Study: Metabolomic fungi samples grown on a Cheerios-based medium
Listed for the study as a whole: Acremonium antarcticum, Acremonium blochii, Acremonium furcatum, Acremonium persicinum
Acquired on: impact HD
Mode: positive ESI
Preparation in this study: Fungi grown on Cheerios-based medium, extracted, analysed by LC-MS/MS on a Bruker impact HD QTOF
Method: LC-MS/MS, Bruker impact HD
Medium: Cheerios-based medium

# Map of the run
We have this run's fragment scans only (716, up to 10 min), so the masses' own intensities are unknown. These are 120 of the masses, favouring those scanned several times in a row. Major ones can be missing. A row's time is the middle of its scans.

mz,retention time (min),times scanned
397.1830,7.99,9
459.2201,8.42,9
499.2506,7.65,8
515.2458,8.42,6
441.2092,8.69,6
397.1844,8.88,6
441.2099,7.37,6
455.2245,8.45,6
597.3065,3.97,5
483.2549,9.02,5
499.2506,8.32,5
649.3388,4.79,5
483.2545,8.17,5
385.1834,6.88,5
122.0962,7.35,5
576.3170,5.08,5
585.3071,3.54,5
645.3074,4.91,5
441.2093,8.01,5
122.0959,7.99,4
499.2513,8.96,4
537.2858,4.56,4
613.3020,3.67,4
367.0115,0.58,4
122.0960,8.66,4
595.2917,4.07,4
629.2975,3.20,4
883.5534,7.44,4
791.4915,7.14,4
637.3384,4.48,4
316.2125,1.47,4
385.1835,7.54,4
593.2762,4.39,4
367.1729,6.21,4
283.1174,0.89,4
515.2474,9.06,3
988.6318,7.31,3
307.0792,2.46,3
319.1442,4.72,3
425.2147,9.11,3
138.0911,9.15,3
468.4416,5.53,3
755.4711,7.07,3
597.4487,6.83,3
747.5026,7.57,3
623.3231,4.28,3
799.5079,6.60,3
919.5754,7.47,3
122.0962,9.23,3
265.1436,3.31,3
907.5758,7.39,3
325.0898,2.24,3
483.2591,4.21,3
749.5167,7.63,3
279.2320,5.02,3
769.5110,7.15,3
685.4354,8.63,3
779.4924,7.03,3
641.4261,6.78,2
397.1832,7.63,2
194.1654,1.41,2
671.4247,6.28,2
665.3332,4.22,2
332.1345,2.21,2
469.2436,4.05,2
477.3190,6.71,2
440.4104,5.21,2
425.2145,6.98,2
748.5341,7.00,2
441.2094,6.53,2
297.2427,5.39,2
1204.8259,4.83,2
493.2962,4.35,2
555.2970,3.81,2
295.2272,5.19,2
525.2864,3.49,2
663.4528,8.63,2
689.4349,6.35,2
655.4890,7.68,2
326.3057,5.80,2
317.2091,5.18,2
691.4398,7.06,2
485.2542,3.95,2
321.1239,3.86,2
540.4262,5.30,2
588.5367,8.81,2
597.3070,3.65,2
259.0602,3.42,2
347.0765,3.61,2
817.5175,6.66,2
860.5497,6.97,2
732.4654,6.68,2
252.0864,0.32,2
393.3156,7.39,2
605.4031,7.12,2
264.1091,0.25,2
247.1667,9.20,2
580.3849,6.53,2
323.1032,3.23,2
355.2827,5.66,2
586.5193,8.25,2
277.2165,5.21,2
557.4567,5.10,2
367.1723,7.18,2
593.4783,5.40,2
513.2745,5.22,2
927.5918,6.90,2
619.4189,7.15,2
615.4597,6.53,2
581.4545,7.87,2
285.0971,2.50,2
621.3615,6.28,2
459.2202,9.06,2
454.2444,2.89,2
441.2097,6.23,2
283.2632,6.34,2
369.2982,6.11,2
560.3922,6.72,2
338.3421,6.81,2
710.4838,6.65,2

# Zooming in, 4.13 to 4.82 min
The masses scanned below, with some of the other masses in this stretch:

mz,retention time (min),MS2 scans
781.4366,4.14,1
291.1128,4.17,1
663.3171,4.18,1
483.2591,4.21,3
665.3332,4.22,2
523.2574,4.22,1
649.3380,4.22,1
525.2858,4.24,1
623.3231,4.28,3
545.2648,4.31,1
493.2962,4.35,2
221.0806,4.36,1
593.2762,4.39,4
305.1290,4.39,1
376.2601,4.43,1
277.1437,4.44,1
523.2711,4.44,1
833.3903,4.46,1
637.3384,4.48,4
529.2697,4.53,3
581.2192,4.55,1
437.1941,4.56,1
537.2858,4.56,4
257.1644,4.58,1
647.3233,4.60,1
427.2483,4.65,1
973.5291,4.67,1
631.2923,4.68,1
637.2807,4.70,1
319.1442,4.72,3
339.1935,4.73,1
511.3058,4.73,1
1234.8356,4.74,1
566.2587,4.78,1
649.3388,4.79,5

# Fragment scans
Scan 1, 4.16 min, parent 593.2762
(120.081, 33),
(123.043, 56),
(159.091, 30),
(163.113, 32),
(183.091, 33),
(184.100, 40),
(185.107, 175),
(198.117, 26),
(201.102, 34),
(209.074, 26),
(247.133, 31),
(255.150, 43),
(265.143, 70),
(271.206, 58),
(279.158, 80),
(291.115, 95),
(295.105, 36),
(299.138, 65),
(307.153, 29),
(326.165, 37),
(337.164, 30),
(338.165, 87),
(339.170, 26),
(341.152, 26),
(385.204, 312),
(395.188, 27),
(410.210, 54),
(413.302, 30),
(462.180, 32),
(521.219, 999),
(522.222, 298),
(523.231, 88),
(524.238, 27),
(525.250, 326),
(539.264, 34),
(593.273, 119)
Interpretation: Best ion formula, uncertain: C35H37N4O5+.
Peak assignments: 593.273 = C35H37N4O5+ (precursor); 525.250 = C31H33N4O4+ (loss of C4H4O); 410.210 = C28H28NO2+; 385.204 = C26H27NO2+•; 338.165 = C23H20N3+; 299.138 = C17H19N2O3+; 271.206 = C19H27O+; 265.143 = C15H21O4+; 185.107 = C12H13N2+

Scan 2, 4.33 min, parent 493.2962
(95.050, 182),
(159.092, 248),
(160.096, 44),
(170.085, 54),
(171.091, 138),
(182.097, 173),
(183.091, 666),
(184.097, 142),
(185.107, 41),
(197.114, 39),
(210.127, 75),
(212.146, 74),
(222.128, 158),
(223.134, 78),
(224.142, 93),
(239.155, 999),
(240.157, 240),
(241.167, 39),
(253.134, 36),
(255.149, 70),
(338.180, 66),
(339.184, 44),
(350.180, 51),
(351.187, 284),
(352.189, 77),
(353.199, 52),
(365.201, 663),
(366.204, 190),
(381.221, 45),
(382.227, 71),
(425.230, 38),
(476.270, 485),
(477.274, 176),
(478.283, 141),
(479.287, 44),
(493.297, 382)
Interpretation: Candidate ion formulas, none certain: C24H41N6O3S+ 0.39. Mass differences fit NH3 to 476.270. Low-mass fragments fit 171.091 C11H11N2+, 159.092 C10H11N2+, 95.050 C6H7O+. Possible markers: 159.092 (tryptophan immonium).

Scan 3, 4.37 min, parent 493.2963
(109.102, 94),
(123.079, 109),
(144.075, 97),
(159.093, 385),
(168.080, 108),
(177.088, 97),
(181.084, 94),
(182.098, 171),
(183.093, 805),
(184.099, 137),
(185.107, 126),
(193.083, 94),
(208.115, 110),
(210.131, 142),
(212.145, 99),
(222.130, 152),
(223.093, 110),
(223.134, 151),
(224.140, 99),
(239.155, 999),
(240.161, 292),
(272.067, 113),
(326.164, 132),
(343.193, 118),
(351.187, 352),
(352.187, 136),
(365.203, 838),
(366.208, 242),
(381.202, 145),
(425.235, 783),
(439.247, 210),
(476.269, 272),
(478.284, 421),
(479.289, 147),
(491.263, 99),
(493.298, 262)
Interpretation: Mass differences fit NH3 to 476.269.

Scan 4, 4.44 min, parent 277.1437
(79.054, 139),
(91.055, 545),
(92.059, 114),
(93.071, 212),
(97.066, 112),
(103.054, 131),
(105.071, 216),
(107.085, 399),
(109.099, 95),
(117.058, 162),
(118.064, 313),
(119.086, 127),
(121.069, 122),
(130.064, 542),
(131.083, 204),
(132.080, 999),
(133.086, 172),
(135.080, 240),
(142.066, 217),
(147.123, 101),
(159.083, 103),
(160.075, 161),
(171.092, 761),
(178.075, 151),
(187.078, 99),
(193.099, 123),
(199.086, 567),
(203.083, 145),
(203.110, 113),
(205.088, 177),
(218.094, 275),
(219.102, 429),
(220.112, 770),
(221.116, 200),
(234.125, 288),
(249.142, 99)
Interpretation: Low-mass fragments fit 171.092 C11H11N2+, 132.080 C9H10N+, 107.085 C8H11+, 103.054 C8H7+, 79.054 C6H7+.

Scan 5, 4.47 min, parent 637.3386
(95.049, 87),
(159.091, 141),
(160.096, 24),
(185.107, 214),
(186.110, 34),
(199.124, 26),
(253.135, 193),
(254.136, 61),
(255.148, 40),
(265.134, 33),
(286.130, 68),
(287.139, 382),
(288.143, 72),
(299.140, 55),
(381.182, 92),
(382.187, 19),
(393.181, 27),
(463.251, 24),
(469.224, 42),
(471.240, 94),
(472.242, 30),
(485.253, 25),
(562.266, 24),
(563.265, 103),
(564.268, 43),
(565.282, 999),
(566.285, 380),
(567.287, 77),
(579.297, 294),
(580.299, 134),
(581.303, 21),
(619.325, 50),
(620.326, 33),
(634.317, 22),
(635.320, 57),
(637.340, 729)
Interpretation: Low-mass fragments fit 159.091 C10H11N2+, 95.049 C6H7O+.

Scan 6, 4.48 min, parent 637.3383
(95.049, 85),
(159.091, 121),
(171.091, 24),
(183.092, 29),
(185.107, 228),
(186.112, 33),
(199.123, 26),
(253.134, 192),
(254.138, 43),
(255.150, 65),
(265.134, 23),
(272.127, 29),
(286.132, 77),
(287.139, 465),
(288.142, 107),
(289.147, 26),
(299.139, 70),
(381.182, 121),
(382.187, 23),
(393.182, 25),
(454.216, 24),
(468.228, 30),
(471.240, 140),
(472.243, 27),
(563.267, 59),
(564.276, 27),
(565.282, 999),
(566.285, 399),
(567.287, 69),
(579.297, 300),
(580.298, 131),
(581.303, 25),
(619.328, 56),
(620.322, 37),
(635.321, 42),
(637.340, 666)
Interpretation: Low-mass fragments fit 159.091 C10H11N2+, 95.049 C6H7O+.

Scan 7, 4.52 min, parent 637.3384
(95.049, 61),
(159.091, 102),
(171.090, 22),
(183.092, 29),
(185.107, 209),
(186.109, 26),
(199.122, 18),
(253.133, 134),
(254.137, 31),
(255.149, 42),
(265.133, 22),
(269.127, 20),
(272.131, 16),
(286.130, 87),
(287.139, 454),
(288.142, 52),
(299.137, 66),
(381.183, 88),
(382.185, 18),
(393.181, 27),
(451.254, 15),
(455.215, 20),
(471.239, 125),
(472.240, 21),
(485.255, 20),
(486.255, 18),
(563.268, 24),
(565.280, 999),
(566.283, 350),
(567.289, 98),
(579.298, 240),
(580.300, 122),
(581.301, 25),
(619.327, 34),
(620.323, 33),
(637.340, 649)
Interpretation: Low-mass fragments fit 159.091 C10H11N2+, 95.049 C6H7O+.

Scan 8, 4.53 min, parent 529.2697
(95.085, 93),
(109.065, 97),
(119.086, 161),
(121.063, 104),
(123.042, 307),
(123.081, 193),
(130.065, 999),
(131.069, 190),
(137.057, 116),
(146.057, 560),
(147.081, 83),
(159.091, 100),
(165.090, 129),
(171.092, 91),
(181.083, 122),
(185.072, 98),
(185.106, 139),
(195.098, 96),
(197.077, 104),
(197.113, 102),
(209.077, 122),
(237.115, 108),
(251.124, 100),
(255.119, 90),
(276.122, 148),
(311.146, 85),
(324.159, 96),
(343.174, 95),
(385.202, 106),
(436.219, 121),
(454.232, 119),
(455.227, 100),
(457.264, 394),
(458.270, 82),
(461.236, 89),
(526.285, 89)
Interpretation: Low-mass fragments fit 171.092 C11H11N2+, 159.091 C10H11N2+, 130.065 C9H8N+, 119.086 C9H11+, 109.065 C7H9O+, 95.085 C7H11+. Possible markers: 130.065 (indole methylene).

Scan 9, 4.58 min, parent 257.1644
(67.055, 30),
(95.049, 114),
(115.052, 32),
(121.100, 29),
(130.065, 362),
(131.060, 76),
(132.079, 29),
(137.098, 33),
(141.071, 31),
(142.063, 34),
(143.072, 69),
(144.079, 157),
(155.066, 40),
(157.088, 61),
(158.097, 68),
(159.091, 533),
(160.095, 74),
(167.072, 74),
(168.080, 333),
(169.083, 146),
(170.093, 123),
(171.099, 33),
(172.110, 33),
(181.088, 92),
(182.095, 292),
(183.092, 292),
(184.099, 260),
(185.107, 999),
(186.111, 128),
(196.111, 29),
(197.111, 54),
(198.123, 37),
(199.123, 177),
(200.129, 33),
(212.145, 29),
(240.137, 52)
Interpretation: Best ion formula, uncertain: C16H21N2O+.
Peak assignments: 240.137 = C16H18NO+ (loss of NH3); 199.123 = C13H15N2+ (loss of C3H6O); 185.107 = C12H13N2+ (loss of C4H8O); 184.099 = C12H12N2+•; 183.092 = C12H11N2+ (loss of C4H10O); 182.095 = C13H12N+ (loss of C3H9NO); 168.080 = C12H10N+ (loss of C4H11NO); 159.091 = C10H11N2+ (loss of C6H10O); 158.097 = C11H12N+ (loss of C5H9NO); 131.060 = C8H7N2+; 130.065 = C9H8N+; 95.049 = C6H7O+

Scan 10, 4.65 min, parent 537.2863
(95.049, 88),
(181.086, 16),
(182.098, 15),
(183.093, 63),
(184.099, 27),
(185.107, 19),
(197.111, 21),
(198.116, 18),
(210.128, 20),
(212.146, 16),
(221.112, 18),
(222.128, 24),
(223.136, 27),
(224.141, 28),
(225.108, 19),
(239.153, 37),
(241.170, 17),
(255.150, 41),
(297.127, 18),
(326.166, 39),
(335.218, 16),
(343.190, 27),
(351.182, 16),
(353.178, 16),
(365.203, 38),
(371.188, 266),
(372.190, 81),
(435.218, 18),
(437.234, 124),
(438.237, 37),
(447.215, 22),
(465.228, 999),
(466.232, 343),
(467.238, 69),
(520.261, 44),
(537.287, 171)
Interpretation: Best ion formula, uncertain: C32H41O7+.
Peak assignments: 537.287 = C32H41O7+ (precursor); 465.228 = C28H33O6+ (loss of C4H8O); 95.049 = C6H7O+

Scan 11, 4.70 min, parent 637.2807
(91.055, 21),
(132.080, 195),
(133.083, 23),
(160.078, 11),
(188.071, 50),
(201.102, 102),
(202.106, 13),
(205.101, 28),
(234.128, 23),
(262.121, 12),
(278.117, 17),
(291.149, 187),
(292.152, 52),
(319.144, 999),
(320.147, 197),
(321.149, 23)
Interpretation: Best ion formula, uncertain: C40H37N4O4+.
Peak assignments: 319.144 = C20H19N2O2+; 291.149 = C19H19N2O+; 201.102 = C12H13N2O+; 188.071 = C11H10NO2+; 132.080 = C9H10N+

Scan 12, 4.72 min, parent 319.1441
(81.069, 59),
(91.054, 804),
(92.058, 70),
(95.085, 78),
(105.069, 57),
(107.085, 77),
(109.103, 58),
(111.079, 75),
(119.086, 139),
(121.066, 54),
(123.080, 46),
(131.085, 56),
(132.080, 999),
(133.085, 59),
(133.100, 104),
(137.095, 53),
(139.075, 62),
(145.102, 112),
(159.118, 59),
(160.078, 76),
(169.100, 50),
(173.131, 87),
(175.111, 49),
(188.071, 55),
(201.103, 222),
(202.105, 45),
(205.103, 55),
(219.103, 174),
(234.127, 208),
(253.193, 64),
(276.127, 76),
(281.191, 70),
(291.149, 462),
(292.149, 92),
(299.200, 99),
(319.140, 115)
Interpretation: Likely formula C20H18N2O2 ([M+H]+, ion C20H19N2O2+).
Peak assignments: 319.140 = C20H19N2O2+ (precursor); 291.149 = C19H19N2O+ (loss of CO); 234.127 = C17H16N+ (loss of C3H3NO2); 201.103 = C12H13N2O+; 188.071 = C11H10NO2+; 175.111 = C12H15O+; 145.102 = C11H13+; 139.075 = C8H11O2+; 137.095 = C9H13O+; 132.080 = C9H10N+; 131.085 = C10H11+; 123.080 = C8H11O+; 121.066 = C8H9O+; 119.086 = C9H11+; 111.079 = C7H11O+; 107.085 = C8H11+; 105.069 = C8H9+; 95.085 = C7H11+; 91.054 = C7H7+
Chance of each structure for C20H18N2O2 [M+H]+: 3,6-dibenzylidene-1,4-dimethylpiperazine-2,5-dione, Cn1c(=O)c(=Cc2ccccc2)n(C)c(=O)c1=Cc1ccccc1 0.48; other 0.52

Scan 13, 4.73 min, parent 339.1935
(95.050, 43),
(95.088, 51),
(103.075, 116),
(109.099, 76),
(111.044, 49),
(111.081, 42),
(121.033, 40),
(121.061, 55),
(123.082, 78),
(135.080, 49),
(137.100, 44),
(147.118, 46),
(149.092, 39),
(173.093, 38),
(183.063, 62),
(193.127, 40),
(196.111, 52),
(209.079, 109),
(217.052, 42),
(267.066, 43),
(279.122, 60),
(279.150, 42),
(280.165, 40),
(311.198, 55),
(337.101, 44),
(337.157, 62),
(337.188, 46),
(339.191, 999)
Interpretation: Best ion formula, uncertain: C20H28NaO3+.

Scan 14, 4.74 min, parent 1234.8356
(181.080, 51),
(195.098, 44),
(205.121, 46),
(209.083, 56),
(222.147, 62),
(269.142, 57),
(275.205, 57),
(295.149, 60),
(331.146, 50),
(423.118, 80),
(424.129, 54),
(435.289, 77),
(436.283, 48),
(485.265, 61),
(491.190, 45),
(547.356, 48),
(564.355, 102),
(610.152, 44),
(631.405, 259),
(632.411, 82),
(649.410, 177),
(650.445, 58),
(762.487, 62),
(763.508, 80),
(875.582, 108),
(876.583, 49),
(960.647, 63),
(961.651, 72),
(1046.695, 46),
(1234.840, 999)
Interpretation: Best ion formula, uncertain: C62H112N11O14+. Likely class: Peptidomimetics.
Peak assignments: 1234.840 = C62H112N11O14+ (precursor); 961.651 = C46H89N8O13+; 436.283 = C28H38NO3+; 435.289 = C29H39O3+; 331.146 = C9H23N4O9+; 295.149 = C11H23N2O7+; 222.147 = C11H18N4O+•; 209.083 = C12H9N4+

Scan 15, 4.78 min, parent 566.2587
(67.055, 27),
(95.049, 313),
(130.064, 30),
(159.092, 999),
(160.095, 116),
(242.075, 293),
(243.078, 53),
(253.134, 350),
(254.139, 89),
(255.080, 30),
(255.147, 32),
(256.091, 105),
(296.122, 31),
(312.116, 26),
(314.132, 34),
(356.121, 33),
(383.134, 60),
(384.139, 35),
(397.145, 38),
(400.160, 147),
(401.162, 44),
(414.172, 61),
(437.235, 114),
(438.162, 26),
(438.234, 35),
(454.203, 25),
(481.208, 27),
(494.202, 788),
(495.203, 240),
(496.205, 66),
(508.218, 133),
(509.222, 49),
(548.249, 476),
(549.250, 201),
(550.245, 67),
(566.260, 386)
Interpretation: Low-mass fragments fit 159.092 C10H11N2+, 95.049 C6H7O+. Possible markers: 159.092 (tryptophan immonium).

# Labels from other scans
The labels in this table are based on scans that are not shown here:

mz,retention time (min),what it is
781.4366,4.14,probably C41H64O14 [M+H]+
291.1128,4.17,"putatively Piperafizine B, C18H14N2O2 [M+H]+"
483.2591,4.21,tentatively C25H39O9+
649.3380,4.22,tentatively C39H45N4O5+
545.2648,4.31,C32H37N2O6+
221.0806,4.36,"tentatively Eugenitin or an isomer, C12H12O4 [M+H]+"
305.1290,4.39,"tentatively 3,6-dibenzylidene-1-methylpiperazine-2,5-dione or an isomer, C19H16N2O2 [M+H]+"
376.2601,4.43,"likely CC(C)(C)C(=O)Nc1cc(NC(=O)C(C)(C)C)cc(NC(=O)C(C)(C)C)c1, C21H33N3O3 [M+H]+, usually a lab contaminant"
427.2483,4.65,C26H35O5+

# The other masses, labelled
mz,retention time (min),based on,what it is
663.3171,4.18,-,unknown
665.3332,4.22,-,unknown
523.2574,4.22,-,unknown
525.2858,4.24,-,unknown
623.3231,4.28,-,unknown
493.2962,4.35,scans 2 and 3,unknown
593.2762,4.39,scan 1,tentatively C35H37N4O5+
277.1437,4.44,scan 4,unknown
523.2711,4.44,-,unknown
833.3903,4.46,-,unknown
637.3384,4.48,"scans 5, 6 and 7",unknown
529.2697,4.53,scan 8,unknown
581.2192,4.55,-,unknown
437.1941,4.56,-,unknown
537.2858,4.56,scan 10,tentatively C32H41O7+
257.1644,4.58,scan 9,tentatively C16H21N2O+
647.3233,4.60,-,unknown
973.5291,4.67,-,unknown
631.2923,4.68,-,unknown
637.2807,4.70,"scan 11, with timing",probably [2M+H]+ of the molecule that gives 319.1442 (C20H18N2O2)
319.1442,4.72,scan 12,probably C20H18N2O2 [M+H]+
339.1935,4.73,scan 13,tentatively C20H28NaO3+
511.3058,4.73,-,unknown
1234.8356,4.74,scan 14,tentatively C62H112N11O14+
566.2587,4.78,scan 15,unknown
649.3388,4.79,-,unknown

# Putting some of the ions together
- At 4.72 min, 2 masses probably come from one molecule, C20H18N2O2: 319.1442 [M+H]+ and 637.2807 [2M+H]+.